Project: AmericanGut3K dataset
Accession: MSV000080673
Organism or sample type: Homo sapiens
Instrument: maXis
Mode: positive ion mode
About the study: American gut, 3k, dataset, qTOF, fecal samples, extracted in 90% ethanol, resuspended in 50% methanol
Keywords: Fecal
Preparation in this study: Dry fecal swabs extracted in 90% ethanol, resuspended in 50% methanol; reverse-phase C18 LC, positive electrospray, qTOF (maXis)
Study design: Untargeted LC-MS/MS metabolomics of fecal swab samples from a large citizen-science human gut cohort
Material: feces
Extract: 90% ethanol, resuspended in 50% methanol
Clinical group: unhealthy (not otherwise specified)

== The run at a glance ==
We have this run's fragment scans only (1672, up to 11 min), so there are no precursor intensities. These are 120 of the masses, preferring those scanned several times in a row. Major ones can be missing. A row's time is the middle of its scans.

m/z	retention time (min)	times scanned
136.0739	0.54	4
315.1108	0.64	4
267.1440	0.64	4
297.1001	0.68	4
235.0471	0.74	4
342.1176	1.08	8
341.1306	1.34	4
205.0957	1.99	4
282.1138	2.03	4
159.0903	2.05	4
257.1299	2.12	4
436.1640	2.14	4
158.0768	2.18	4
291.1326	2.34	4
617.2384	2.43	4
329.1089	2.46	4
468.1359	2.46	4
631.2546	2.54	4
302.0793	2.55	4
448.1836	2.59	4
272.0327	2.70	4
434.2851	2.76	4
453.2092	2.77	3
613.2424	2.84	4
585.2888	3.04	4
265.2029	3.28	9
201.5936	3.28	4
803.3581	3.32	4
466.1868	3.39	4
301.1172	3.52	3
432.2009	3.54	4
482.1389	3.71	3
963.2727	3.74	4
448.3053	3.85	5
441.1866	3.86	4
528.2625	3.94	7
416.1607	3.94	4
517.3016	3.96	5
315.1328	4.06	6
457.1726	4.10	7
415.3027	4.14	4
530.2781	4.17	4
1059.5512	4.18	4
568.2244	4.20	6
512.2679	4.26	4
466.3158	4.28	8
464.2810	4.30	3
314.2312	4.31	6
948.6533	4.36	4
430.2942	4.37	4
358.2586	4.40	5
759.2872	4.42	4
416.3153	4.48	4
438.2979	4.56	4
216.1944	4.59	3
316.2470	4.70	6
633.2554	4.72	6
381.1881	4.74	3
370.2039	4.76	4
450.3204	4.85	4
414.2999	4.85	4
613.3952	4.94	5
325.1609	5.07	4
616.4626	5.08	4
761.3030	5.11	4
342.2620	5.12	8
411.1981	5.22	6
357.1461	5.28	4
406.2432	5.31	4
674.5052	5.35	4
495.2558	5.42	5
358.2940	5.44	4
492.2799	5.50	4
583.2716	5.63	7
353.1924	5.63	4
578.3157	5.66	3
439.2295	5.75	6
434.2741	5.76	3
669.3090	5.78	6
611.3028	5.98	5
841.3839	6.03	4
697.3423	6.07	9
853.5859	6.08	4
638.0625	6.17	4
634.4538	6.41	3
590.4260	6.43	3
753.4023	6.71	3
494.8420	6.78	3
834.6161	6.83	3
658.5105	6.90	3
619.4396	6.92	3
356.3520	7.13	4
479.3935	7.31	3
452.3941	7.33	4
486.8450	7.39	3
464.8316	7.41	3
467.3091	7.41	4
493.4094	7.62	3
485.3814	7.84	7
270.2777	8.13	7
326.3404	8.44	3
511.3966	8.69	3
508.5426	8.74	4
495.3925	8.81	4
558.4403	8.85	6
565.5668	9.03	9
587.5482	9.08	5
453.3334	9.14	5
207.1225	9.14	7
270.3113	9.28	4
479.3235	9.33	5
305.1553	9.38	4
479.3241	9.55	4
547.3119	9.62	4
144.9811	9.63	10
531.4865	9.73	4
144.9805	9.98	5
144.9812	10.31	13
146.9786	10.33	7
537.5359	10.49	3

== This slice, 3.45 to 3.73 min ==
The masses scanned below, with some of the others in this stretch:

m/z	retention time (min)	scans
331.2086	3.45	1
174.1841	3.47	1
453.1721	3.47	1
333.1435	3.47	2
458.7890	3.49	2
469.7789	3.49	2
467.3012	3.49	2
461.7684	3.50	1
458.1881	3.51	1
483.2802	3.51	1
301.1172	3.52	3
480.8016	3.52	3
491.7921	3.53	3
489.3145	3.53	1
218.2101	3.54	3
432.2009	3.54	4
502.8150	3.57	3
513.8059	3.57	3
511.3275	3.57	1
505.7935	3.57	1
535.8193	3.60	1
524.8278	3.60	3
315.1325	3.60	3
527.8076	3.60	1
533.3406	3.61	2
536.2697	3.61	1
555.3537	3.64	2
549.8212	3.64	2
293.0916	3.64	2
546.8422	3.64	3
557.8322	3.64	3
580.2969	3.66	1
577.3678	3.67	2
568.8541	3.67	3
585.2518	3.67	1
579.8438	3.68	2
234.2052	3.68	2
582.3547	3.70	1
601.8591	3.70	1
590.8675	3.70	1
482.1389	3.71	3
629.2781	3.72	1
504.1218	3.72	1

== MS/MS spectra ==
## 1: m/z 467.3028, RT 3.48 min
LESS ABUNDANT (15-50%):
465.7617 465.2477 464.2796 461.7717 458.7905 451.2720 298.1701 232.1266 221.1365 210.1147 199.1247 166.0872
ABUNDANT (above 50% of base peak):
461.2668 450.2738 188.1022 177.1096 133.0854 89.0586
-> Ion formula probably C26H43O7+. This scan alone may not settle the call. Much of the strong signal is not assigned to this ion.

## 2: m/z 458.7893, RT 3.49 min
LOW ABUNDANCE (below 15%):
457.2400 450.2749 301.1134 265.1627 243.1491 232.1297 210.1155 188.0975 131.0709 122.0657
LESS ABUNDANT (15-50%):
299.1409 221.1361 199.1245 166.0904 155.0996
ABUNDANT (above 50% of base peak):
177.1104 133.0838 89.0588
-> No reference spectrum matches. No confident formula. Low-mass fragments fit 131.0709 C6H11O3+, 89.0588 C4H9O2+. Possible markers: 89.0588 (polyethylene glycol unit).

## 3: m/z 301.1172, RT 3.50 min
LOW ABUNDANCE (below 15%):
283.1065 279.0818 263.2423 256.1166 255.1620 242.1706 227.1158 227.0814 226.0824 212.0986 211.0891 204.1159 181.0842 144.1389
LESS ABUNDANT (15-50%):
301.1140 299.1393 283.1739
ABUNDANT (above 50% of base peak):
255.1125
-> Ion formula probably C16H17N2O4+. (p = 0.67)

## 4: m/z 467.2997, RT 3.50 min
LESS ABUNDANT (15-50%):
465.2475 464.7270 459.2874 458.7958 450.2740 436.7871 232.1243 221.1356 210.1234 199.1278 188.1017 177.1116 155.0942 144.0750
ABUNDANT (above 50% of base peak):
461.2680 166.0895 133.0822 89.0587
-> Ion formula probably C26H43O7+. This scan alone may not settle the call. Much of the strong signal is not assigned to this ion.

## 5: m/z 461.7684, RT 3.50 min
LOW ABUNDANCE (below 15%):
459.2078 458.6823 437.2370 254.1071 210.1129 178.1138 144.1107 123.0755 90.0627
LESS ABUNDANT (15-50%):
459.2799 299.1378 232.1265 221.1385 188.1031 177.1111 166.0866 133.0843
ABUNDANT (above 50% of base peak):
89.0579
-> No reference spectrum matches. No confident formula.

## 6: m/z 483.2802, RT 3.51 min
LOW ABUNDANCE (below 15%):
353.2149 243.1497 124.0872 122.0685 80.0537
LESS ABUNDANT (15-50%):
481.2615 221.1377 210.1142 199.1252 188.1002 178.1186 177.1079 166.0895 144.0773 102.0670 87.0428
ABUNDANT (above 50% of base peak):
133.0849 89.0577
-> Ion formula probably C22H43O11+. This ion alone may not settle the call.

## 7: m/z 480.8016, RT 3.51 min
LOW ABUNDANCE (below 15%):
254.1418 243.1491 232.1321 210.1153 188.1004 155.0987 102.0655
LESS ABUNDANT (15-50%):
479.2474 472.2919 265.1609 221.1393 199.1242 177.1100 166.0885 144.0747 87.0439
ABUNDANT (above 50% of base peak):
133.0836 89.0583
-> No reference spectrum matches. No confident formula. Low-mass fragments fit 102.0655 C3H8N3O+, 87.0439 C4H7O2+.

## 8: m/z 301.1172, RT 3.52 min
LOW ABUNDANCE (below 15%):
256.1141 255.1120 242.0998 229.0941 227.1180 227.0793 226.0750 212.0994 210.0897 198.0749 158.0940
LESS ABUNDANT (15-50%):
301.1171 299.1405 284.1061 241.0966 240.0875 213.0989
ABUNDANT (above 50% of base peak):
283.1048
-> Ion formula probably C16H17N2O4+. This scan alone may not settle the call.

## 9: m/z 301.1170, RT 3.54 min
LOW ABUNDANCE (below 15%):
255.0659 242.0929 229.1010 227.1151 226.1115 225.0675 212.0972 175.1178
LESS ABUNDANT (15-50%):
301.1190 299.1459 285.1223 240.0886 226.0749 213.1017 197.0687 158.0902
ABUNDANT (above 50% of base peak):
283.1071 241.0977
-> Ion formula probably C16H17N2O4+. (p = 0.74)

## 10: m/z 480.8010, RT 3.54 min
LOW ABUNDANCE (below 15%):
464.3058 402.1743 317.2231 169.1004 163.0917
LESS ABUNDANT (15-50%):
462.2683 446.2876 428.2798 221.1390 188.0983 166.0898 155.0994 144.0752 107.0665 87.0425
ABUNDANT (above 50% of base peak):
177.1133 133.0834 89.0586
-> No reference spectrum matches. No confident formula. Low-mass fragments fit 169.1004 C13H13+, 89.0586 C4H9O2+. Possible markers: 89.0586 (polyethylene glycol unit).

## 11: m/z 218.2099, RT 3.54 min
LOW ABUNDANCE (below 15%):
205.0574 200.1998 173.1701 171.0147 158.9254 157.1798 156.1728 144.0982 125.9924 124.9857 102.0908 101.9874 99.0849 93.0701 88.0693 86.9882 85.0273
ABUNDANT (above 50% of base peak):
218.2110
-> Ion formula probably C12H28NO2+. This scan alone may not settle the call.

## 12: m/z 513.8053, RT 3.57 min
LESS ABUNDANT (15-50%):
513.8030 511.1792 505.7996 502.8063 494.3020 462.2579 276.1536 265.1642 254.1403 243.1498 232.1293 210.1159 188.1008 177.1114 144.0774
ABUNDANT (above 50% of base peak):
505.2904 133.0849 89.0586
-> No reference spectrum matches. No confident formula. Low-mass fragments fit 89.0586 C4H9O2+. Possible markers: 89.0586 (polyethylene glycol unit).

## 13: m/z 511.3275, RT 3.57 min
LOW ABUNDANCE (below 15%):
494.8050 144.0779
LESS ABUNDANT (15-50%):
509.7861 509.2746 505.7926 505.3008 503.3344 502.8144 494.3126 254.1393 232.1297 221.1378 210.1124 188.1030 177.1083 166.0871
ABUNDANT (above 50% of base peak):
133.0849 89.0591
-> Ion formula probably C28H47O8+. Much of the strong signal is not assigned to this ion.

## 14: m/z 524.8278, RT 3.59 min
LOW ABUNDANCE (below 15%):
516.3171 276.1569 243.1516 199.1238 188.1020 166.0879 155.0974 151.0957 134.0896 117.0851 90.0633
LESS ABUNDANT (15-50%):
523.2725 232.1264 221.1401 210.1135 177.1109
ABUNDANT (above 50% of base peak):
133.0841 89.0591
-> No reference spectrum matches. No confident formula. Low-mass fragments fit 89.0591 C4H9O2+. Possible markers: 89.0591 (polyethylene glycol unit).

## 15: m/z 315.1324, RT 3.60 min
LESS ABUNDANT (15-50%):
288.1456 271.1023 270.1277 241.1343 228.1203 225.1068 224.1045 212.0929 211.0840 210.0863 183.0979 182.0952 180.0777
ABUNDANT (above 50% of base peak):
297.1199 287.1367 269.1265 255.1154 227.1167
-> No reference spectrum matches. No confident formula. Neutral losses: CO to 287.1367, CH2O2 to 269.1265.

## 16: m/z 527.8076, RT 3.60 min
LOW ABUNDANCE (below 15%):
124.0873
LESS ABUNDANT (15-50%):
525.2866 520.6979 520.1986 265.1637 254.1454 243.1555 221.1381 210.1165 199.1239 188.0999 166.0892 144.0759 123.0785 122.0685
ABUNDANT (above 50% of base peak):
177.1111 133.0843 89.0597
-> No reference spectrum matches. No confident formula. Low-mass fragments fit 144.0759 C5H10N3O2+, 89.0597 C4H9O2+. Possible markers: 89.0597 (polyethylene glycol unit).

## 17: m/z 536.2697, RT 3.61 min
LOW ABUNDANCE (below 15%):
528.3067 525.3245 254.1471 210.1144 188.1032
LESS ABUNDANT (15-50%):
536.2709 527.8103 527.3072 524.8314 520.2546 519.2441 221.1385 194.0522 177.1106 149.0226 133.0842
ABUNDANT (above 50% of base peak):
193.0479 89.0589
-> Ion formula probably C24H42NO12+. This scan alone may not settle the call. (p = 0.72)

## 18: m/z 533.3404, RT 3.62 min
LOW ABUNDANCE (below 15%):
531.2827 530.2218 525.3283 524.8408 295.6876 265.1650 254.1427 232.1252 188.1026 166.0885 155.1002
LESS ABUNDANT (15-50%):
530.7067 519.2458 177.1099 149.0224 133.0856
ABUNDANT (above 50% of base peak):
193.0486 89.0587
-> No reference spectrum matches. No confident formula. Low-mass fragments fit 89.0587 C4H9O2+. Possible markers: 89.0587 (polyethylene glycol unit).

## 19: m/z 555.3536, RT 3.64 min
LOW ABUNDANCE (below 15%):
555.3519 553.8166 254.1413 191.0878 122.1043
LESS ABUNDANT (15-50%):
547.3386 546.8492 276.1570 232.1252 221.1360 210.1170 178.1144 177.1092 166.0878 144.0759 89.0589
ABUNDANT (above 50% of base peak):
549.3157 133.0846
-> Ion formula probably C30H51O9+. This scan alone may not settle the call. Much of the strong signal is not assigned to this ion.

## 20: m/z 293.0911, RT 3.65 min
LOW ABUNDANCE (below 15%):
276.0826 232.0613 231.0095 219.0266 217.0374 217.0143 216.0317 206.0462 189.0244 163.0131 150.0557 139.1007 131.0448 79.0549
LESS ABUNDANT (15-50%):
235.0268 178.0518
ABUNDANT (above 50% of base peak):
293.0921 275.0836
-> Ion formula probably C17H13N2O3+. This scan alone may not settle the call.

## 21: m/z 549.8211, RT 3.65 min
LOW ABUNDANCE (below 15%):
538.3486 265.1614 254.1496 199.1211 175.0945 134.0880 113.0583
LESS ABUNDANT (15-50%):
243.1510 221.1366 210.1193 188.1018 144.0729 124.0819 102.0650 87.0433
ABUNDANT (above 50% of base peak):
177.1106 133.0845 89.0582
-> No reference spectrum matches. No confident formula. Low-mass fragments fit 102.0650 C3H8N3O+, 87.0433 C4H7O2+.

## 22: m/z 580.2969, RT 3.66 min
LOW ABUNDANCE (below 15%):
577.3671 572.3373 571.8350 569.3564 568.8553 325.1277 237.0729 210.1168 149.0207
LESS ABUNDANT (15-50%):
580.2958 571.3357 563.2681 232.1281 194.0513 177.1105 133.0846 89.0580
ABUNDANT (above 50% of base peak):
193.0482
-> Ion formula probably C26H46NO13+. This scan alone may not settle the call.

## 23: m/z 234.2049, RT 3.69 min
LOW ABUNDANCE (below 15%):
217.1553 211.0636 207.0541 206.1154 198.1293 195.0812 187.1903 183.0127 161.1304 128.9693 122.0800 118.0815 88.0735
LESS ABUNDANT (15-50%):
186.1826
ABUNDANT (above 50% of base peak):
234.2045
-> Ion formula probably C12H28NO3+. This scan alone may not settle the call.

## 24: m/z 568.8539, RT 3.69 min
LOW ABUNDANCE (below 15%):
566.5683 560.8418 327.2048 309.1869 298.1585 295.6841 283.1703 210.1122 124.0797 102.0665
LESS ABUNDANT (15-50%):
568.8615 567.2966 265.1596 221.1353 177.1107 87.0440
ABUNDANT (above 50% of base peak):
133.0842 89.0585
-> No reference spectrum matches. No confident formula. Low-mass fragments fit 89.0585 C4H9O2+, 87.0440 C4H7O2+. Possible markers: 89.0585 (polyethylene glycol unit).

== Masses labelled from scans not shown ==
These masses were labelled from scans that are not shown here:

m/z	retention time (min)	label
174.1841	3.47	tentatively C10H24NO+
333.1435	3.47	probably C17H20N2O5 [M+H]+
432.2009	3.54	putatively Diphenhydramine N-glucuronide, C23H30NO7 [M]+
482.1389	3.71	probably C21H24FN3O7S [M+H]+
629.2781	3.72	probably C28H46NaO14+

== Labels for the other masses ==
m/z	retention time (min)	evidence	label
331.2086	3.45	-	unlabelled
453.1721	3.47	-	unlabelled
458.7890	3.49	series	likely an ethoxylated polymer, in a series with steps of C2H4O
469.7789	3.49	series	likely an ethoxylated polymer, in a series with steps of C2H4O
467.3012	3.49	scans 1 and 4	tentatively C26H43O7+ (the spectrum may be mixed), in a PEG-type series, so probably a contaminant
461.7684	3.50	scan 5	unlabelled
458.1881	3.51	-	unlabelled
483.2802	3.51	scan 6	tentatively C22H43O11+
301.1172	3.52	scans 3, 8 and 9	tentatively C16H17N2O4+
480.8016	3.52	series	likely an ethoxylated polymer, in a series with steps of C2H4O
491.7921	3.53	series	likely an ethoxylated polymer, in a series with steps of C2H4O
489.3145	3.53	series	likely an ethoxylated polymer, in a series with steps of C2H4O
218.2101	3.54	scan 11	tentatively C12H28NO2+
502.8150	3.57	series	likely an ethoxylated polymer, in a series with steps of C2H4O
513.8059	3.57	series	likely an ethoxylated polymer, in a series with steps of C2H4O
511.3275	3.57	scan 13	tentatively C28H47O8+ (the spectrum may be mixed), in a PEG-type series, so probably a contaminant
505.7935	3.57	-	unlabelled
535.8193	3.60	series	likely an ethoxylated polymer, in a series with steps of C2H4O
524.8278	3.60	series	likely an ethoxylated polymer, in a series with steps of C2H4O
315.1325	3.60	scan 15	unlabelled
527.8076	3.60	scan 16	unlabelled
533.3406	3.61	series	likely an ethoxylated polymer, in a series with steps of C2H4O
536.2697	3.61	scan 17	tentatively C24H42NO12+
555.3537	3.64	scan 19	tentatively C30H51O9+ (the spectrum may be mixed), in a PEG-type series, so probably a contaminant
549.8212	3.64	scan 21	unlabelled
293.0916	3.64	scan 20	tentatively C17H13N2O3+
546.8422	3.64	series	likely an ethoxylated polymer, in a series with steps of C2H4O
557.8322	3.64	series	likely an ethoxylated polymer, in a series with steps of C2H4O
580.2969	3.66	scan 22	tentatively C26H46NO13+
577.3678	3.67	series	likely an ethoxylated polymer, in a series with steps of C2H4O
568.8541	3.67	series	likely an ethoxylated polymer, in a series with steps of C2H4O
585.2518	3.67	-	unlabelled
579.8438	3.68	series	likely an ethoxylated polymer, in a series with steps of C2H4O
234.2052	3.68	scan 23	tentatively C12H28NO3+
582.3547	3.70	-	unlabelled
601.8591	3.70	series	likely an ethoxylated polymer, in a series with steps of C2H4O
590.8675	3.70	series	likely an ethoxylated polymer, in a series with steps of C2H4O
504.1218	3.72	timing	probably [M+Na]+ of the molecule that gives 482.1389 (C21H24FN3O7S)

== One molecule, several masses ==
- At 3.71 min, 2 masses probably come from one molecule, C21H24FN3O7S: 482.1389 [M+H]+ and 504.1218 [M+Na]+.